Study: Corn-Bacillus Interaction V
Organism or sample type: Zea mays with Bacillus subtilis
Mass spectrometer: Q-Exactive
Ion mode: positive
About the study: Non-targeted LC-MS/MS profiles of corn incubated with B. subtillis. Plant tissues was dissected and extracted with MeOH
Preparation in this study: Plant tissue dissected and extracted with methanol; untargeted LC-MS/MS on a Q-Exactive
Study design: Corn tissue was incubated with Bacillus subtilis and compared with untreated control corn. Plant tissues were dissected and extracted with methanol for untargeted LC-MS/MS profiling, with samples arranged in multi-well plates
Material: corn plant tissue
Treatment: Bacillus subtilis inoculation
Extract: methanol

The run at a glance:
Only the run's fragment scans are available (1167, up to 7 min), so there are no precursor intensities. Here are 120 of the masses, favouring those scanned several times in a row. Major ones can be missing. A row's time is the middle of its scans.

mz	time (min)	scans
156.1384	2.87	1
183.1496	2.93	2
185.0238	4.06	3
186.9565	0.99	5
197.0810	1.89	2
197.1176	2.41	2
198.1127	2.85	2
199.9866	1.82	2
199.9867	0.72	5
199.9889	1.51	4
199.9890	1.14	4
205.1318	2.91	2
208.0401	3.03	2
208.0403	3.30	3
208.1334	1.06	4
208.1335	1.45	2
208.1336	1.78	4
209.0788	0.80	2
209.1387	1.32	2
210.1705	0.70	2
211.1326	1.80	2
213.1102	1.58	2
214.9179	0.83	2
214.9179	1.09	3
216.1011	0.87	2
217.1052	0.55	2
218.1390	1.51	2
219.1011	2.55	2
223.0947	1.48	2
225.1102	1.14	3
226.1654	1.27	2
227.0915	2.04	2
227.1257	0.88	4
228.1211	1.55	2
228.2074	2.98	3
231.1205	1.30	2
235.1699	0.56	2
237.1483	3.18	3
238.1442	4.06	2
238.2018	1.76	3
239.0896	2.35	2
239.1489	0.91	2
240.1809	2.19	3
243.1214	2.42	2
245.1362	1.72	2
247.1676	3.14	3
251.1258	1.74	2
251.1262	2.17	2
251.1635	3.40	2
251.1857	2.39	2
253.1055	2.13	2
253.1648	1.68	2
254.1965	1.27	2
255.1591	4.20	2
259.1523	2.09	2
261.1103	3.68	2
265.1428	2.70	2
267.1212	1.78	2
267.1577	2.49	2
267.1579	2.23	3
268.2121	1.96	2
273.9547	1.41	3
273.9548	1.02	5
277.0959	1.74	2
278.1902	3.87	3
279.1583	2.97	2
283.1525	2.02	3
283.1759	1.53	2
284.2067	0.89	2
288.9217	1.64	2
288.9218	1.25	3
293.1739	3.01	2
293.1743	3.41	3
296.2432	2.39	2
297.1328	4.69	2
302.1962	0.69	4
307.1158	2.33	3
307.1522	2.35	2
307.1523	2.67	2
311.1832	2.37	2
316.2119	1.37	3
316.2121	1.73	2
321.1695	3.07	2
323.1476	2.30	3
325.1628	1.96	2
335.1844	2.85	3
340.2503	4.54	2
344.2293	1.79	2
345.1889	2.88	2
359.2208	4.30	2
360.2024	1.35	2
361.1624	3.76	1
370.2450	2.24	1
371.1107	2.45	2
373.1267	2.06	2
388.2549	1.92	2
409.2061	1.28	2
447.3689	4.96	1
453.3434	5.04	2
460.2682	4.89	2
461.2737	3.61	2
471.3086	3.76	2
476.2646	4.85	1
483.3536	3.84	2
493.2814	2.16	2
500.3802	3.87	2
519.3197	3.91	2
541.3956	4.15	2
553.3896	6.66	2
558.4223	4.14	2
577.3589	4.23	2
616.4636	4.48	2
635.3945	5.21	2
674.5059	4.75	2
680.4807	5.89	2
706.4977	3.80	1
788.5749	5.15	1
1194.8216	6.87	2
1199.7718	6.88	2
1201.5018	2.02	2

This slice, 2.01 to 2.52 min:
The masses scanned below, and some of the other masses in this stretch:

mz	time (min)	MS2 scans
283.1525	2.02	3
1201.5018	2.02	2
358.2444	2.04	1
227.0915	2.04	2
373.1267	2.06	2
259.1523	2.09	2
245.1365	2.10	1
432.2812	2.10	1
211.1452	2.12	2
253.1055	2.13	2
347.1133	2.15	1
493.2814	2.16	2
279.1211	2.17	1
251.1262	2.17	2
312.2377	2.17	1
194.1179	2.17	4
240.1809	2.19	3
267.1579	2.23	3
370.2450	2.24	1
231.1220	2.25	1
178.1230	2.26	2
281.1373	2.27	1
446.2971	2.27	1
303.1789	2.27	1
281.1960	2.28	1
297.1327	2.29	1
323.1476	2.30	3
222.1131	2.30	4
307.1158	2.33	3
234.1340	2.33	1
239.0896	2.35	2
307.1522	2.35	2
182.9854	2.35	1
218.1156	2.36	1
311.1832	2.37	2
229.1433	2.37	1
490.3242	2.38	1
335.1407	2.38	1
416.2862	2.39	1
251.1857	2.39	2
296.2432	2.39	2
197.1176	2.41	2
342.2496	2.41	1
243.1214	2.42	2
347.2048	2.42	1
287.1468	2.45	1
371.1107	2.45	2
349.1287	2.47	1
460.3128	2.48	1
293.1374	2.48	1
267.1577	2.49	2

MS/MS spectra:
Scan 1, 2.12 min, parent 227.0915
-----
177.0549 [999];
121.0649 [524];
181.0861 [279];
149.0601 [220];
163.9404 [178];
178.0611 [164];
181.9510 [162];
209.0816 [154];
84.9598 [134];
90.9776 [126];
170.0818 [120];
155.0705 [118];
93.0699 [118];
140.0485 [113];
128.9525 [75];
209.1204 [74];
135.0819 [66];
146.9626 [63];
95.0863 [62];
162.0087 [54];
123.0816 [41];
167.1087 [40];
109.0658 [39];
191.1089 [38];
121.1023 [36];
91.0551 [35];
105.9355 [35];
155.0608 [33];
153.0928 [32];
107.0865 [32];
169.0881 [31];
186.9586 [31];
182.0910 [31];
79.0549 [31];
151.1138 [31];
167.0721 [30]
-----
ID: Ion C11H15O5+, likely [M+H]+ of C11H14O5; structure open. (p = 0.94).
Fragment ions: m/z 93.0699 C7H9+; m/z 95.0863 C7H11+; m/z 121.0649 C8H9O+; m/z 123.0816 C8H11O+; m/z 149.0601 C9H9O2+; m/z 155.0705 C8H11O3+; m/z 177.0549 C10H9O3+; m/z 181.0861 C10H13O3+; m/z 209.0816 C11H13O4+

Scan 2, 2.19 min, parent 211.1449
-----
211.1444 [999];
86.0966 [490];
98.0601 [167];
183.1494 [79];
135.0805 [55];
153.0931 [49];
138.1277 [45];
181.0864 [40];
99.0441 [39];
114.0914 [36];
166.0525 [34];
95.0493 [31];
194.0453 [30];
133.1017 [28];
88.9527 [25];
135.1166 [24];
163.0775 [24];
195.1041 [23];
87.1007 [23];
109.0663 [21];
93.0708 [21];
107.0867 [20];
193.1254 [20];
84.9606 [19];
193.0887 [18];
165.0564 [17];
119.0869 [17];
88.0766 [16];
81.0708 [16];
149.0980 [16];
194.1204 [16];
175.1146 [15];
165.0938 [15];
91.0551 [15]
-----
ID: Ion C11H19N2O2+, likely [M+H]+ of C11H18N2O2; structure open. (p = 0.78). Class: Carboxylic acids and derivatives.
Fragment ions: m/z 86.0966 C5H12N+; m/z 93.0708 C7H9+; m/z 95.0493 C6H7O+; m/z 98.0601 C5H8NO+; m/z 99.0441 C5H7O2+; m/z 107.0867 C8H11+; m/z 114.0914 C6H12NO+; m/z 133.1017 C10H13+; m/z 135.0805 C9H11O+; m/z 135.1166 C10H15+; m/z 138.1277 C9H16N+; m/z 183.1494 C10H19N2O+; m/z 211.1444 C11H19N2O2+ (precursor)

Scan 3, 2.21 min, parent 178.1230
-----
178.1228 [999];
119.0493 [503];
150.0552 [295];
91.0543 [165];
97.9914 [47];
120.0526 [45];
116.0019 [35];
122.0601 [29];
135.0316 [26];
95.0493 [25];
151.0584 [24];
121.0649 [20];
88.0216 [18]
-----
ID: Composition C11H16NO+; not identified further. (p = 0.96).
Fragment ions: m/z 91.0543 C7H7+; m/z 95.0493 C6H7O+; m/z 119.0493 C8H7O+; m/z 122.0601 C7H8NO+; m/z 178.1228 C11H16NO+ (precursor)

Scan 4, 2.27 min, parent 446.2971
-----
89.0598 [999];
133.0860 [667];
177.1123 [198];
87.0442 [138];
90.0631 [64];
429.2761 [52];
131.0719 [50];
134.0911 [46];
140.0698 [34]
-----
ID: Ion C19H44NO10+, likely [M+NH4]+ of C19H40O10; structure open. (p = 0.99). Class: Organooxygen compounds.
Candidates for C19H40O10 [M+NH4]+, with the chance of each: CC(O)COCCOCCOCCOCCOCCOCCOCCOCCO 0.27; CC(CO)OCCOCCOCCOCCOCCOCCOCCOCCO (in silico) 0.09; nonaethylene glycol monomethyl ether, COCCOCCOCCOCCOCCOCCOCCOCCOCCO 0.07; OCCCOCCOCCOCCOCCOCCOCCOCCOCCO (in silico) 0.04; something else 0.53
Fragment ions: m/z 87.0442 C4H7O2+; m/z 89.0598 C4H9O2+; m/z 133.0860 C6H13O3+; m/z 177.1123 C8H17O4+

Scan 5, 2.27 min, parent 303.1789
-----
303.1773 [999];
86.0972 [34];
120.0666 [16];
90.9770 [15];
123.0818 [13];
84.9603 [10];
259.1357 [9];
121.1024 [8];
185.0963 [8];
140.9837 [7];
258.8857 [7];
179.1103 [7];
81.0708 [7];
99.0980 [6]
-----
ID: By mass alone: 121.1024 C9H13+, 86.0972 C5H12N+, 81.0708 C6H9+. Commonly read as 86.0972 (leucine or isoleucine immonium), though other structures fit.

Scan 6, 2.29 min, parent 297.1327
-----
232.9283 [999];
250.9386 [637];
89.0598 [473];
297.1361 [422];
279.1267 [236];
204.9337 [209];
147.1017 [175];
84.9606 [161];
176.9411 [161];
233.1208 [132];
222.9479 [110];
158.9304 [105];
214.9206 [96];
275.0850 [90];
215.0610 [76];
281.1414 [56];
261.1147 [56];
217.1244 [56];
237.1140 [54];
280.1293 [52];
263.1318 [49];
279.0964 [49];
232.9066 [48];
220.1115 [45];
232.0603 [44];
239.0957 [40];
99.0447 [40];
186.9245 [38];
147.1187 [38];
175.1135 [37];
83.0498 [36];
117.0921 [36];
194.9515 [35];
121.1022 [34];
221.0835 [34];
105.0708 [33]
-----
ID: Likely inorganic or metal-containing ion. (p = 0.80)

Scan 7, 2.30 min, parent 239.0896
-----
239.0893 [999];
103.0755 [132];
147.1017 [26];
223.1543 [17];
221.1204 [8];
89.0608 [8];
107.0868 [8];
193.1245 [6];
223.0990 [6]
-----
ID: Tentatively Lactone G (AA-DEG), O=C1CCCCC(=O)OCCOCCO1 (C10H16O5, [M+Na]+). Another ion of the same compound would help confirm this. (p = 0.58).
Fragment ions: m/z 89.0608 C4H9O2+; m/z 103.0755 C5H11O2+; m/z 147.1017 C7H15O3+; m/z 239.0893 C10H16NaO5+ (precursor)

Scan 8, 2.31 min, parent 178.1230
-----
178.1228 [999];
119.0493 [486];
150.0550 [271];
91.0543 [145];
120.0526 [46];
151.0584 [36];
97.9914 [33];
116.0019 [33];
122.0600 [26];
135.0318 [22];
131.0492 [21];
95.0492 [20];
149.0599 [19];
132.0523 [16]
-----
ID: Composition C11H16NO+; not identified further. (p = 0.96).
Fragment ions: m/z 91.0543 C7H7+; m/z 95.0492 C6H7O+; m/z 119.0493 C8H7O+; m/z 122.0600 C7H8NO+; m/z 178.1228 C11H16NO+ (precursor)

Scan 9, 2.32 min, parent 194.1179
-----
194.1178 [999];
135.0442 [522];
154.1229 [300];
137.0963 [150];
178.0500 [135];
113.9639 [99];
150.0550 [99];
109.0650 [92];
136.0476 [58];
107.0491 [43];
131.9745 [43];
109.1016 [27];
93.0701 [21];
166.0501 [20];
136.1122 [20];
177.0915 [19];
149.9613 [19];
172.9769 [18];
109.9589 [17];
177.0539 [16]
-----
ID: Composition C11H16NO2+; not identified further. (p = 0.99).
Fragment ions: m/z 93.0701 C7H9+; m/z 107.0491 C7H7O+; m/z 109.0650 C7H9O+; m/z 109.1016 C8H13+; m/z 135.0442 C8H7O2+; m/z 137.0963 C9H13O+; m/z 150.0550 C8H8NO2+; m/z 194.1178 C11H16NO2+ (precursor)

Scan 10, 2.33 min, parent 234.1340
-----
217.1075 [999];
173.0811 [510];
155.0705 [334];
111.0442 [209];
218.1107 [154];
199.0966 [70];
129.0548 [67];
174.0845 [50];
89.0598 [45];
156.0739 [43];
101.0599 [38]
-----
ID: Comes out with scan 7, and the two masses fit one molecule, C10H16O5, as [M+Na]+ there and [M+NH4]+ here. So this ion is probably C10H20NO5+.
Fragment ions: m/z 89.0598 C4H9O2+; m/z 111.0442 C6H7O2+; m/z 129.0548 C6H9O3+; m/z 155.0705 C8H11O3+; m/z 173.0811 C8H13O4+; m/z 199.0966 C10H15O4+; m/z 217.1075 C10H17O5+

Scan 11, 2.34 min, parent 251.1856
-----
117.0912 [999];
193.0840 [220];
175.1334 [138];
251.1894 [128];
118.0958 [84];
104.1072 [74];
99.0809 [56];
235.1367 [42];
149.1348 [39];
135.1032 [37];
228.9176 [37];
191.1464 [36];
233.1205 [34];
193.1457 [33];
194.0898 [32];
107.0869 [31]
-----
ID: Tentative composition C12H27O5+. This scan alone may not settle the call. (p = 0.78).
Candidates for C12H26O5 [M+H]+, with the chance of each: Tetrapropylene glycol, CC(O)COC(C)COC(C)COC(C)CO 0.11; 2,2'-(Oxydimethanediyl)bis(2-ethylpropane-1,3-diol), CCC(CO)(CO)COCC(CC)(CO)CO 0.04; 3,6,9,12,15-Pentaoxaheptadecane, CCOCCOCCOCCOCCOCC 0.04; something else 0.81
Fragment ions: m/z 99.0809 C6H11O+; m/z 117.0912 C6H13O2+; m/z 175.1334 C9H19O3+

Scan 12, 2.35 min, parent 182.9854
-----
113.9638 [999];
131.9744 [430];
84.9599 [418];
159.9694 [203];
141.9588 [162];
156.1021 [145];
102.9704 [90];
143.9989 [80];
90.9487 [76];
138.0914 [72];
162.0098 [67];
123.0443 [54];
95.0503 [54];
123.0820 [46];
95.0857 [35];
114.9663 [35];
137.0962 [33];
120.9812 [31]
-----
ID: Likely inorganic or metal-containing ion. (p = 0.80)

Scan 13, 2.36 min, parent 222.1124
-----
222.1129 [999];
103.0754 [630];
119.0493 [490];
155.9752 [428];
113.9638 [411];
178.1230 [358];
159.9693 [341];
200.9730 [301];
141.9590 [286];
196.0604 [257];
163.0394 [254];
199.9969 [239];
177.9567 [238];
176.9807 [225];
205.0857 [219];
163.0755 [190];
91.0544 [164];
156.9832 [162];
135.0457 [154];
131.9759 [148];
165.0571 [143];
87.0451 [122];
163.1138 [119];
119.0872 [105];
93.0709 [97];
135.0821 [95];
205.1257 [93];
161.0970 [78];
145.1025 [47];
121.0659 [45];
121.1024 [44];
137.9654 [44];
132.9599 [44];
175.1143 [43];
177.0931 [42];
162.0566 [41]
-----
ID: Tentative composition C12H16NO3+.

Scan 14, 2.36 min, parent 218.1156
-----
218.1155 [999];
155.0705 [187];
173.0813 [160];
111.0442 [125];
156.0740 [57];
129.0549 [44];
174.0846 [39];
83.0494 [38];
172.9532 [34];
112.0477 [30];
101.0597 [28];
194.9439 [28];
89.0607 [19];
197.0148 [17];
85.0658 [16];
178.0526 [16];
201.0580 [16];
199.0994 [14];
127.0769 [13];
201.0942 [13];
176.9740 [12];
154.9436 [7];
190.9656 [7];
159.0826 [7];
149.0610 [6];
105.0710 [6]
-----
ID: Ion C11H17NNaO2+, likely [M+Na]+ of C11H17NO2; structure open. (p = 0.78).
Fragment ions: m/z 83.0494 C5H7O+; m/z 85.0658 C5H9O+; m/z 101.0597 C5H9O2+; m/z 111.0442 C6H7O2+; m/z 129.0549 C7H8NNa+•; m/z 173.0813 C9H12NNaO+•; m/z 218.1155 C11H17NNaO2+ (precursor)

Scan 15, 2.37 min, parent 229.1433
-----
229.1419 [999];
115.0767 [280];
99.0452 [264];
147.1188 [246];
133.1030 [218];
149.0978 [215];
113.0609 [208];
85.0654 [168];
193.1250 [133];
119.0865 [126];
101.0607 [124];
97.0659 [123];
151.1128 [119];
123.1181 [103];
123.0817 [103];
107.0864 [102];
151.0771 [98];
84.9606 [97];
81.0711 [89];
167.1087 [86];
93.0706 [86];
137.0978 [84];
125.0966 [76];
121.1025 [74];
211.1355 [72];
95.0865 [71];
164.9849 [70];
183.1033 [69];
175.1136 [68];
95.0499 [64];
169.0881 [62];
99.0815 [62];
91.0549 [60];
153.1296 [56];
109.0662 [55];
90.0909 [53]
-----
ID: Composition C12H21O4+; not identified further.

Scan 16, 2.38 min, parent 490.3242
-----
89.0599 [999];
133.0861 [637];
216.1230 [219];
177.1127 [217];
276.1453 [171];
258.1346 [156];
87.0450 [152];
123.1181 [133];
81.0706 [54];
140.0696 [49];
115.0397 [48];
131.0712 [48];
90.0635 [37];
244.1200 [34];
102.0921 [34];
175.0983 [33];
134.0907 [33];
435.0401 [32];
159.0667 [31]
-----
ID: Tentative composition C21H48NO11+. (p = 0.61).
Fragment ions: m/z 81.0706 C6H9+; m/z 87.0450 C4H7O2+; m/z 89.0599 C4H9O2+; m/z 115.0397 C5H7O3+; m/z 131.0712 C6H11O3+; m/z 133.0861 C6H13O3+; m/z 177.1127 C8H17O4+; m/z 216.1230 C10H18NO4+; m/z 258.1346 C12H20NO5+

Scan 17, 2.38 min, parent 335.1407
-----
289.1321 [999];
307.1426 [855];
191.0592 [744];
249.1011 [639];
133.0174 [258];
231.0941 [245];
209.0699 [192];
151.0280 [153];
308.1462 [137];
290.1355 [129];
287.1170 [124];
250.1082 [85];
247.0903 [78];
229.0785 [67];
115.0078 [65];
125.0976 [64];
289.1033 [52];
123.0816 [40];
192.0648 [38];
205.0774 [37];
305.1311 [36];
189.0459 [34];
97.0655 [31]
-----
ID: Likely calcium adduct ion: CaC17H24N2ONa+. (p = 0.54)

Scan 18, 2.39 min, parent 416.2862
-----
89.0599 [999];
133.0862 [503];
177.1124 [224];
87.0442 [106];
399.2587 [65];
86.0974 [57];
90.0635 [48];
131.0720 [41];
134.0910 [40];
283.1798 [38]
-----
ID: Ion C18H42NO9+, likely [M+NH4]+ of C18H38O9; structure open. (p = 0.81). Class: Organooxygen compounds.
Candidates for C18H38O9 [M+NH4]+, with the chance of each: 3,6,9,12,15,18,21,24-octaoxahexacosan-1-ol, CCOCCOCCOCCOCCOCCOCCOCCOCCO 0.41; something else 0.59
Fragment ions: m/z 87.0442 C4H7O2+; m/z 89.0599 C4H9O2+; m/z 133.0862 C6H13O3+; m/z 177.1124 C8H17O4+; m/z 399.2587 C18H39O9+

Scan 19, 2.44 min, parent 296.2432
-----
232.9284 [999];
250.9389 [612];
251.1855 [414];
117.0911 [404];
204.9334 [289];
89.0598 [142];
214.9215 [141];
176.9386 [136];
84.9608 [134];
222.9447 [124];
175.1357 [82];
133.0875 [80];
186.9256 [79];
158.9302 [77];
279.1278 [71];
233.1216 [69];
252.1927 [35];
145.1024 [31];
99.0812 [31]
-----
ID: Likely inorganic or metal-containing ion. This scan alone may not settle the call. (p = 0.77)

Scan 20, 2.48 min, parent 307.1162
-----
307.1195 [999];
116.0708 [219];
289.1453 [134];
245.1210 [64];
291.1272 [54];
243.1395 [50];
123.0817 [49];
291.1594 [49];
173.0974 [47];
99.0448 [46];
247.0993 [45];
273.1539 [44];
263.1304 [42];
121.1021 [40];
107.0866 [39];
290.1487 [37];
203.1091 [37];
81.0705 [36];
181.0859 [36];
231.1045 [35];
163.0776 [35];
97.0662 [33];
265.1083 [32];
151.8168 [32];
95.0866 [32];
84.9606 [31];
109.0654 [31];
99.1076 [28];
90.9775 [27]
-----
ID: By mass alone: 121.1021 C9H13+, 116.0708 C5H10NO2+, 109.0654 C7H9O+, 107.0866 C8H11+, 99.0448 C5H7O2+, 95.0866 C7H11+, 81.0705 C6H9+.

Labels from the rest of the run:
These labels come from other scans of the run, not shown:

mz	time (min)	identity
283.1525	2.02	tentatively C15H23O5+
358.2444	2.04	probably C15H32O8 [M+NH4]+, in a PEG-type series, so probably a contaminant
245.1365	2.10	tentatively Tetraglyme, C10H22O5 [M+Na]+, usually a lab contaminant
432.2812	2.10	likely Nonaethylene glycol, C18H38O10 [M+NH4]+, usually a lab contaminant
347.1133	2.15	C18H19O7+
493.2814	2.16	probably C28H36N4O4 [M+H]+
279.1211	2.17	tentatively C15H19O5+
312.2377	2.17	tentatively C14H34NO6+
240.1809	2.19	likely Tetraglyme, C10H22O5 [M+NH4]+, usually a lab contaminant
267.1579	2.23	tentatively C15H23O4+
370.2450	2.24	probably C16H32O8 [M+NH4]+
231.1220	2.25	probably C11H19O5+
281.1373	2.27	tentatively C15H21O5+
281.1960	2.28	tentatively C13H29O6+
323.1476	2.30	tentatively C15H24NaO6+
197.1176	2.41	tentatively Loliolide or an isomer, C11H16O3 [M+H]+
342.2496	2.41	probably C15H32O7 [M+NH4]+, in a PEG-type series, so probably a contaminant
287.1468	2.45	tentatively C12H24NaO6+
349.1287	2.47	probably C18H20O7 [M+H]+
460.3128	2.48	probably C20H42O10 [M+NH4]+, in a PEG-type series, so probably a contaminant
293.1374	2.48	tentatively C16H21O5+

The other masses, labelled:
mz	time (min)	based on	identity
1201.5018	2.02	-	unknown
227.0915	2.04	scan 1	probably C11H14O5 [M+H]+
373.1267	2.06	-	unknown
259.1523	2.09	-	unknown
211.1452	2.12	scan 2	probably C11H18N2O2 [M+H]+
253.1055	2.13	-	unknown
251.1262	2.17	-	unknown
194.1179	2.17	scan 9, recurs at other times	C11H16NO2+ (perhaps background, or a peak's tail)
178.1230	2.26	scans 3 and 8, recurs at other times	C11H16NO+ (perhaps background, or a peak's tail)
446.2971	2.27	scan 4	probably C19H40O10 [M+NH4]+, in a PEG-type series, so probably a contaminant
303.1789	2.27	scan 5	unknown
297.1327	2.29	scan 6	probably an inorganic or metal-containing ion
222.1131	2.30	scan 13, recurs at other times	tentatively C12H16NO3+ (perhaps background, or a peak's tail)
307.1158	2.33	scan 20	unknown
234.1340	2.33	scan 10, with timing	probably [M+NH4]+ of the molecule that gives 239.0896 (tentatively Lactone G (AA-DEG)), usually a lab contaminant
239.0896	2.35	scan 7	tentatively Lactone G (AA-DEG), C10H16O5 [M+Na]+, usually a lab contaminant
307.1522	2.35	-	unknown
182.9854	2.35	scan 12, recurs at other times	probably an inorganic or metal-containing ion (perhaps background, or a peak's tail)
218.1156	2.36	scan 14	probably C11H17NO2 [M+Na]+
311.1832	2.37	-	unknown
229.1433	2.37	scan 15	probably C12H21O4+
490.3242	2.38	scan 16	tentatively C21H48NO11+, in a PEG-type series, so probably a contaminant
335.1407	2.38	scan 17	probably a calcium adduct ion
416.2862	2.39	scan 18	probably C18H38O9 [M+NH4]+, in a PEG-type series, so probably a contaminant
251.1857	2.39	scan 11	tentatively C12H27O5+
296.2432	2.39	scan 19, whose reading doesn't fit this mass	unknown
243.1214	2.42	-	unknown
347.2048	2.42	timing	probably [M+Na]+ of the molecule that gives 342.2496 (C15H32O7), in a PEG-type series, so probably a contaminant
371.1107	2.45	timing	probably [M+Na]+ of the molecule that gives 349.1287 (C18H20O7)
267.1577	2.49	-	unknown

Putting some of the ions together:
- At 2.35 min, 2 masses probably come from one molecule, tentatively Lactone G (AA-DEG) (C10H16O5), usually a lab contaminant: 239.0896 [M+Na]+ and 234.1340 [M+NH4]+.
- At 2.41 min, 2 masses probably come from one molecule, C15H32O7, in a PEG-type series, so probably a contaminant: 342.2496 [M+NH4]+ and 347.2048 [M+Na]+.
- At 2.47 min, 2 masses probably come from one molecule, C18H20O7: 349.1287 [M+H]+ and 371.1107 [M+Na]+.